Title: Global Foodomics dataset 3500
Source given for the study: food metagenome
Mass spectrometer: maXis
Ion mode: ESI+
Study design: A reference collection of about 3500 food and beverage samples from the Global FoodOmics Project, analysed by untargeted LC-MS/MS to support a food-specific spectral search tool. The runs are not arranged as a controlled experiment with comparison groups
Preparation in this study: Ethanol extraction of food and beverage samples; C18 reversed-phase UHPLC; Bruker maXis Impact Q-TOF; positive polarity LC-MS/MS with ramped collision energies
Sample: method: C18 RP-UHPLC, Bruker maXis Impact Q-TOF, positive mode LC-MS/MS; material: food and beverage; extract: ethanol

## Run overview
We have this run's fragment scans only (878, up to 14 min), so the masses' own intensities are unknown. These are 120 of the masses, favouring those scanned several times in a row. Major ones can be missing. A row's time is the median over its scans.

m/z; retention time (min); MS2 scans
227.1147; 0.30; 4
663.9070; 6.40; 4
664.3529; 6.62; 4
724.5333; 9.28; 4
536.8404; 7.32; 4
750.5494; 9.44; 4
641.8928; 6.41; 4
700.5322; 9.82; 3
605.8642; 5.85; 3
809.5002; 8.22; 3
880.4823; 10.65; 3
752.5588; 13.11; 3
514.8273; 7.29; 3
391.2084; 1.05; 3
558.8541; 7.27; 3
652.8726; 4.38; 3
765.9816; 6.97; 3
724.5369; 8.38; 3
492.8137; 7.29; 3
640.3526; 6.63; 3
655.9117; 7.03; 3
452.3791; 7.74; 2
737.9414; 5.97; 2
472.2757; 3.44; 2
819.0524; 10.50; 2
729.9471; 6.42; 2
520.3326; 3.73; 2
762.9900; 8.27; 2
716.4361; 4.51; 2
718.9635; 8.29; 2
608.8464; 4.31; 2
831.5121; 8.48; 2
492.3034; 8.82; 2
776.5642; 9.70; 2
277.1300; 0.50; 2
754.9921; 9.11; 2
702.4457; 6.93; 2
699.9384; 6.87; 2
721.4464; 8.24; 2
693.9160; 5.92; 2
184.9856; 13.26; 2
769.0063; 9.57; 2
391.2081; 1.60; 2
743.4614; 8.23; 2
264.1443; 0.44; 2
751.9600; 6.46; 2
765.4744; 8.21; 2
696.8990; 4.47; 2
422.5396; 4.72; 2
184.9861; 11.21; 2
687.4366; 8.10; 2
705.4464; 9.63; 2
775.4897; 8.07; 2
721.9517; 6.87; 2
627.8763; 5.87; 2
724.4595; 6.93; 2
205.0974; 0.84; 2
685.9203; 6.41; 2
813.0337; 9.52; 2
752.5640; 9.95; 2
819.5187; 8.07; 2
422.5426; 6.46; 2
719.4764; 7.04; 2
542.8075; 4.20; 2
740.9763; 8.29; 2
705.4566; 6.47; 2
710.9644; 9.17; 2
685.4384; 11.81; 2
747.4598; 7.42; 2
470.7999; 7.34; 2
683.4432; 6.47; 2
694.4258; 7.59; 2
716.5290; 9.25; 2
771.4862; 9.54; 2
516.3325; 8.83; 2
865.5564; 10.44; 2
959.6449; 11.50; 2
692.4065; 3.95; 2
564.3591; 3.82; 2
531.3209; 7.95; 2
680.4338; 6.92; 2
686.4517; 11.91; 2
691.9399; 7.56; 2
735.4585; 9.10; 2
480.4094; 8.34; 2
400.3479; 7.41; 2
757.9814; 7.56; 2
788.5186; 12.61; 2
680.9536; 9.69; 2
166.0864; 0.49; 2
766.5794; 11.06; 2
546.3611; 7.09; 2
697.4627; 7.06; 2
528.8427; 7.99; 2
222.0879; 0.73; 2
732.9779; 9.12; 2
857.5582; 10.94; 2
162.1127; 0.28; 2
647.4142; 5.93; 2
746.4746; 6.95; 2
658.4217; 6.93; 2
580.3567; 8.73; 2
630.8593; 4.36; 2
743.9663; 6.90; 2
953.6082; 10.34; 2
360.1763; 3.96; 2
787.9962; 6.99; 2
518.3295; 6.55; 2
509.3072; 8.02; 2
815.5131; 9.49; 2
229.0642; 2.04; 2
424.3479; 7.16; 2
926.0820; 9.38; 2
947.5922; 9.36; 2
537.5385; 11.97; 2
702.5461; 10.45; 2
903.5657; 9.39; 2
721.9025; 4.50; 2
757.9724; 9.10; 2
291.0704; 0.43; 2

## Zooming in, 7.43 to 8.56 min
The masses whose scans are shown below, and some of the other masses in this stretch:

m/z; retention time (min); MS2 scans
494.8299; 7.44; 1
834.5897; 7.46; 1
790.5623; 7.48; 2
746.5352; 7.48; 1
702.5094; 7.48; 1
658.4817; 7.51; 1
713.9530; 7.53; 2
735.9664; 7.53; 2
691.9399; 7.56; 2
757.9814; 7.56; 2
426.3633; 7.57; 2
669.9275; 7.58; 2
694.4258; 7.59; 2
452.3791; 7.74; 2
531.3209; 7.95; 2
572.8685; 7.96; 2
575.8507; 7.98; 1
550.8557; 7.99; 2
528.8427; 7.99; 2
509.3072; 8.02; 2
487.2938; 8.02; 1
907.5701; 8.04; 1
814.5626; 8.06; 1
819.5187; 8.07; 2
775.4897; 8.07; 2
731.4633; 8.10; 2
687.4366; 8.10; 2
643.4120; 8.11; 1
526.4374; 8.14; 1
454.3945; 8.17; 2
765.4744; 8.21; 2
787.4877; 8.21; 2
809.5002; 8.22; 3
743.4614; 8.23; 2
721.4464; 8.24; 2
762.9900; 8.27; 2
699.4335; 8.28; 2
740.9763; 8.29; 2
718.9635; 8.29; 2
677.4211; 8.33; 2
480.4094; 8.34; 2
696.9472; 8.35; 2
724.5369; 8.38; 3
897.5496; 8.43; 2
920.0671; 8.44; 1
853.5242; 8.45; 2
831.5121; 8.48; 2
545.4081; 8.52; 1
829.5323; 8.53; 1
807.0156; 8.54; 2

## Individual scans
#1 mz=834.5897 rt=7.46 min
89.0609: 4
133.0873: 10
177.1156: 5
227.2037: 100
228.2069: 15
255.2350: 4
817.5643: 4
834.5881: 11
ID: Composition C40H84NO16+; not identified further. Some main peaks are unassigned, so the spectrum may be mixed.

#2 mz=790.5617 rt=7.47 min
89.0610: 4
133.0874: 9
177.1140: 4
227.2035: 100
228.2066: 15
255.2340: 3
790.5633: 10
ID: Likely CCCCCCCCCCCC(=O)OCCOCCOCCOCCOCCOCCOCCOCCOCCOCCOCCOCCOCCO or a close isomer (C38H76O15, [M+NH4]+). Estimated probability 0.74. Class: Fatty Acyls.
Peaks:
- 227.2035 C14H27O2+

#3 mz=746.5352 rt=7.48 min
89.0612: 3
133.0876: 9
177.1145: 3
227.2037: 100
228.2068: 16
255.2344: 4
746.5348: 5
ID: Composition C36H76NO14+; not identified further. Some main peaks are unassigned, so the spectrum may be mixed.

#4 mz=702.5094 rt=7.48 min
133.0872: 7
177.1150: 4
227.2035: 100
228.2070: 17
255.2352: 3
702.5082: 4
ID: Likely CCCCCCCCCCCC(=O)OCCOCCOCCOCCOCCOCCOCCOCCOCCOCCOCCO or a close isomer (C34H68O13, [M+NH4]+). Estimated probability 0.76. Class: Fatty Acyls.
Peaks:
- 227.2035 C14H27O2+
- 702.5082 C34H72NO13+ (precursor)

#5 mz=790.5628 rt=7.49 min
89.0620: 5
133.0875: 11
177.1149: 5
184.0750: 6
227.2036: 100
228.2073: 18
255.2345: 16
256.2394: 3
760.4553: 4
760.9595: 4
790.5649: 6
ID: Likely CCCCCCCCCCCC(=O)OCCOCCOCCOCCOCCOCCOCCOCCOCCOCCOCCOCCOCCO or a close isomer (C38H76O15, [M+NH4]+). Estimated probability 0.72.
Peaks:
- 184.0750 C12H10NO+
- 227.2036 C14H27O2+
- 255.2345 C16H31O2+

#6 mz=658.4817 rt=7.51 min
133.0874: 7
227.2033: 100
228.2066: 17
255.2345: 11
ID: Likely CCCCCCCCCCCC(=O)OCCOCCOCCOCCOCCOCCOCCOCCOCCOCCO or a close isomer (C32H64O12, [M+NH4]+). Estimated probability 0.74.
Peaks:
- 227.2033 C14H27O2+
- 255.2345 C16H31O2+

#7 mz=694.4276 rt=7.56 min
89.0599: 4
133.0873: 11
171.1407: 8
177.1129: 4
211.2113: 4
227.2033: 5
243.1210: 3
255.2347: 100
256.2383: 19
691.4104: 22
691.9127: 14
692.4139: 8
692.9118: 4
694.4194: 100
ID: Ranked ion formulas (unconfirmed): C34H65NO11P+, score 0.13.

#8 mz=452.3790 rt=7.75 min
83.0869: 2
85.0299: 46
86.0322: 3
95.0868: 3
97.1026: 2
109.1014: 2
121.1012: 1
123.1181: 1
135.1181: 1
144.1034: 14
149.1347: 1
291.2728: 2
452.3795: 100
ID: Composition C27H50NO4+; not identified further. Estimated probability 1.00. Class: Fatty Acyls.
Peaks:
- 83.0869 C6H11+
- 85.0299 C4H5O2+
- 95.0868 C7H11+
- 97.1026 C7H13+
- 144.1034 C7H14NO2+

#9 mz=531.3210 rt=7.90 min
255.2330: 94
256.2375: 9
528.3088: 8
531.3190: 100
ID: Ion formula probably C26H53KO6P+. This ion alone may not settle the call. Estimated probability 0.65.
Peaks:
- 255.2330 C16H31O2+
- 531.3190 C26H53KO6P+ (precursor)

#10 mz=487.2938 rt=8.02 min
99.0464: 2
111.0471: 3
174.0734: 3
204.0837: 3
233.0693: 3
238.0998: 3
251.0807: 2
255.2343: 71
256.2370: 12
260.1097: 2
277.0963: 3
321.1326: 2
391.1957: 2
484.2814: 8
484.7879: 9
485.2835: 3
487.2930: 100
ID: Ion formula probably C29H44O4P+. This scan alone may not settle the call.

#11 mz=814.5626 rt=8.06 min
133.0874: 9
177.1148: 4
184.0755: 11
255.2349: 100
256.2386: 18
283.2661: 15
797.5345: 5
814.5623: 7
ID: Ion formula probably C40H80NO15+. Estimated probability 0.65.
Peaks:
- 184.0755 C12H10NO+
- 255.2349 C16H31O2+
- 283.2661 C18H35O2+
- 797.5345 C40H77O15+
- 814.5623 C40H80NO15+ (precursor)
Possible structures for C40H76O15 [M+NH4]+ (probability):
- 0.16 CCCCCCCCCCCCCC(=O)OCCOCCOCCOCCOCCOCCOCCOCCOCCOCCOC(=O)CCCCC(=O)O (in silico)
- 0.84 something else

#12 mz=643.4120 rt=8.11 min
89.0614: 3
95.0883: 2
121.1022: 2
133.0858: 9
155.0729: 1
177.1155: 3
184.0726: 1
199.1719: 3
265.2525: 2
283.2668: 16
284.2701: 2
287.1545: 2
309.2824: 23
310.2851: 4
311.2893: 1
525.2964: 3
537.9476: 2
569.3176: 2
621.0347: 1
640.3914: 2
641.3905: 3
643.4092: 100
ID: Fragments with one fitting formula: 121.1022 C9H13+, 89.0614 C4H9O2+.

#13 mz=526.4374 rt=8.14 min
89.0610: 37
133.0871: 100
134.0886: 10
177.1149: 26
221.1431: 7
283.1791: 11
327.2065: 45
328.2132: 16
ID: Composition C27H60NO8+; not identified further. Estimated probability 0.96. Class: Organooxygen compounds. This scan alone may not settle the call.

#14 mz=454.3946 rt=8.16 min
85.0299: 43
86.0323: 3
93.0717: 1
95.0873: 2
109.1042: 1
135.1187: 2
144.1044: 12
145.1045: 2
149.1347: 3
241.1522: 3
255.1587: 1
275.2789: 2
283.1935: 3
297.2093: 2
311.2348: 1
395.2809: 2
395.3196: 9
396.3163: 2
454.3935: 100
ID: Tentatively the lipid CAR 20:1 (C27H52NO4, [M]+). Estimated probability 0.61.
Peaks:
- 85.0299 C4H5O2+
- 95.0873 C7H11+
- 135.1187 C10H15+
- 283.1935 C16H27O4+
- 297.2093 C17H29O4+
- 395.3196 C24H43O4+
- 454.3935 C27H52NO4+ (precursor)

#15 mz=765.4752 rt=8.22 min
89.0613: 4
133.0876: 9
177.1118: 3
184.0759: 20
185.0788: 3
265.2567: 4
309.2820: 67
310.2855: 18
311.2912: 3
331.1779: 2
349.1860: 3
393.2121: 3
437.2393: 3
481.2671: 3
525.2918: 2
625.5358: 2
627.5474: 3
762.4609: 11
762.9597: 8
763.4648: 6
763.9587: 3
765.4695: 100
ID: Ion formula probably C40H71NaO10P+. This ion alone may not settle the call. Estimated probability 0.76.
Peaks:
- 309.2820 C20H37O2+

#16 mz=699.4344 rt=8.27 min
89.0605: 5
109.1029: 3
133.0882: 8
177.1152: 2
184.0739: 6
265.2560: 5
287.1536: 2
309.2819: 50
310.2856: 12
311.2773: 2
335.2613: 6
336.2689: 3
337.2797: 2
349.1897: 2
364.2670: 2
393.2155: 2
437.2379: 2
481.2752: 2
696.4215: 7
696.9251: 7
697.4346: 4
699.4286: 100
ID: Fragments with one fitting formula: 109.1029 C8H13+, 89.0605 C4H9O2+.

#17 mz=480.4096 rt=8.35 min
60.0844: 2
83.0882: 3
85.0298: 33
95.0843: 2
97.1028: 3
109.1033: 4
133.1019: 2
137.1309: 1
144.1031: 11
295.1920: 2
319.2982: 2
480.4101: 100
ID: Composition C29H54NO4+; not identified further. Estimated probability 1.00.
Peaks:
- 85.0298 C4H5O2+
- 95.0843 C7H11+
- 97.1028 C7H13+
- 137.1309 C10H17+
- 144.1031 C7H14NO2+
- 295.1920 C17H27O4+
- 319.2982 C22H39O+
- 480.4101 C29H54NO4+ (precursor)

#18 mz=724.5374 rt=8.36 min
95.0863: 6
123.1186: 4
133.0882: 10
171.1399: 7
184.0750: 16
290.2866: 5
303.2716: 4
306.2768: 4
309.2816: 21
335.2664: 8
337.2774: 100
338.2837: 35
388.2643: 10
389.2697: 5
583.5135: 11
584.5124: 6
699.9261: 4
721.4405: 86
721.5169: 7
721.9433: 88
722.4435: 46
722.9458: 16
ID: Losses from the precursor: C2H8NO4P to 583.5135. Fragments with one fitting formula: 95.0863 C7H11+.

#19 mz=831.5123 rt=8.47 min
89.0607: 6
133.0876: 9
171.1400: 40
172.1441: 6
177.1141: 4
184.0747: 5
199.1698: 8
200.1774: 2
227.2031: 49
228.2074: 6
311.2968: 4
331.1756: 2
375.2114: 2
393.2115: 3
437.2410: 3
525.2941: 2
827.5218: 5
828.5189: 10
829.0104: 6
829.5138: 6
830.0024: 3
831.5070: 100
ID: Fragments with one fitting formula: 171.1400 C10H19O2+, 89.0607 C4H9O2+.

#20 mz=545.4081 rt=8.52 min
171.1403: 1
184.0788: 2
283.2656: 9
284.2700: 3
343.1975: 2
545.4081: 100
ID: Ion formula probably C28H58NaO8+. This ion alone may not settle the call. Estimated probability 0.69.
Peaks:
- 283.2656 C18H35O2+
- 545.4081 C28H58NaO8+ (precursor)

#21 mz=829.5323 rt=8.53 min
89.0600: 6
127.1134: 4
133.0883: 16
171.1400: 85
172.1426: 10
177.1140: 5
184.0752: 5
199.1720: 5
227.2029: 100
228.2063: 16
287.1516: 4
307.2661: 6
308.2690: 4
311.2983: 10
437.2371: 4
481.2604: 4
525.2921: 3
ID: Fragments with one fitting formula: 171.1400 C10H19O2+, 89.0600 C4H9O2+.

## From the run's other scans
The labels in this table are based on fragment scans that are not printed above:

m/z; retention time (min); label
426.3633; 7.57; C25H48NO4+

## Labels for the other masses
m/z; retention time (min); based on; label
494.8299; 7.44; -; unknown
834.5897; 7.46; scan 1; probably C40H84NO16+ (the spectrum may be mixed)
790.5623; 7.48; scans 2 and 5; likely CCCCCCCCCCCC(=O)OCCOCCOCCOCCOCCOCCOCCOCCOCCOCCOCCOCCOCCO or an isomer, C38H76O15 [M+NH4]+, usually a lab contaminant
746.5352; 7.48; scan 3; probably C36H76NO14+ (the spectrum may be mixed)
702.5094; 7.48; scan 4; likely CCCCCCCCCCCC(=O)OCCOCCOCCOCCOCCOCCOCCOCCOCCOCCOCCO or an isomer, C34H68O13 [M+NH4]+, usually a lab contaminant
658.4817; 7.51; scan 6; likely CCCCCCCCCCCC(=O)OCCOCCOCCOCCOCCOCCOCCOCCOCCOCCO or an isomer, C32H64O12 [M+NH4]+, usually a lab contaminant
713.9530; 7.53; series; likely a PEG-type polymer or detergent, one of a series 44.026 Da apart in neutral mass
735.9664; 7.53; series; likely a PEG-type polymer or detergent, one of a series 44.026 Da apart in neutral mass
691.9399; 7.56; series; likely a PEG-type polymer or detergent, one of a series 44.026 Da apart in neutral mass
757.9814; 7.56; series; likely a PEG-type polymer or detergent, one of a series 44.026 Da apart in neutral mass
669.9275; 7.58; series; likely a PEG-type polymer or detergent, one of a series 44.026 Da apart in neutral mass
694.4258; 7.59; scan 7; unknown
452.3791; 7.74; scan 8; C27H50NO4+
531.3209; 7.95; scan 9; tentatively C26H53KO6P+
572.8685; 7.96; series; likely a PEG-type polymer or detergent, one of a series 44.026 Da apart in neutral mass
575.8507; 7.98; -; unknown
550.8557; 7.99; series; likely a PEG-type polymer or detergent, one of a series 44.026 Da apart in neutral mass
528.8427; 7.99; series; likely a PEG-type polymer or detergent, one of a series 44.026 Da apart in neutral mass
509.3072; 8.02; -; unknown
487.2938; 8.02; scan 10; tentatively C29H44O4P+
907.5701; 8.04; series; likely a PEG-type polymer or detergent, one of a series 44.026 Da apart in neutral mass
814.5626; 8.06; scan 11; tentatively C40H80NO15+
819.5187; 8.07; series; likely a PEG-type polymer or detergent, one of a series 44.026 Da apart in neutral mass
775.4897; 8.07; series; likely a PEG-type polymer or detergent, one of a series 44.026 Da apart in neutral mass
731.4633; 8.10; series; likely a PEG-type polymer or detergent, one of a series 44.026 Da apart in neutral mass
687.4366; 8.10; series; likely a PEG-type polymer or detergent, one of a series 44.026 Da apart in neutral mass
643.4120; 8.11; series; likely a PEG-type polymer or detergent, one of a series 44.026 Da apart in neutral mass
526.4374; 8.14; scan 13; probably C27H60NO8+
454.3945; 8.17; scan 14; tentatively CAR 20:1, C27H52NO4 [M]+
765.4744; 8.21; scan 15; tentatively C40H71NaO10P+, in a PEG-type series, so probably a contaminant
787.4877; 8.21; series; likely a PEG-type polymer or detergent, one of a series 44.026 Da apart in neutral mass
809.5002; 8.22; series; likely a PEG-type polymer or detergent, one of a series 44.026 Da apart in neutral mass
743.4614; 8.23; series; likely a PEG-type polymer or detergent, one of a series 44.026 Da apart in neutral mass
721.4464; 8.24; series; likely a PEG-type polymer or detergent, one of a series 44.026 Da apart in neutral mass
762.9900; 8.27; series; likely a PEG-type polymer or detergent, one of a series 44.026 Da apart in neutral mass
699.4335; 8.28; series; likely a PEG-type polymer or detergent, one of a series 44.026 Da apart in neutral mass
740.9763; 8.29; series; likely a PEG-type polymer or detergent, one of a series 44.026 Da apart in neutral mass
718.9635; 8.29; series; likely a PEG-type polymer or detergent, one of a series 44.026 Da apart in neutral mass
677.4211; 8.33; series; likely a PEG-type polymer or detergent, one of a series 44.026 Da apart in neutral mass
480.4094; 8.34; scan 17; C29H54NO4+
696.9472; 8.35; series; likely a PEG-type polymer or detergent, one of a series 44.026 Da apart in neutral mass
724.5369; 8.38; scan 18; unknown
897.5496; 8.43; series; likely a PEG-type polymer or detergent, one of a series 44.026 Da apart in neutral mass
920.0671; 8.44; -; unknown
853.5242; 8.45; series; likely a PEG-type polymer or detergent, one of a series 44.026 Da apart in neutral mass
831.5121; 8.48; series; likely a PEG-type polymer or detergent, one of a series 44.026 Da apart in neutral mass
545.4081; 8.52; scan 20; tentatively C28H58NaO8+
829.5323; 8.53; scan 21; unknown
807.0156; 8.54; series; likely a PEG-type polymer or detergent, one of a series 44.026 Da apart in neutral mass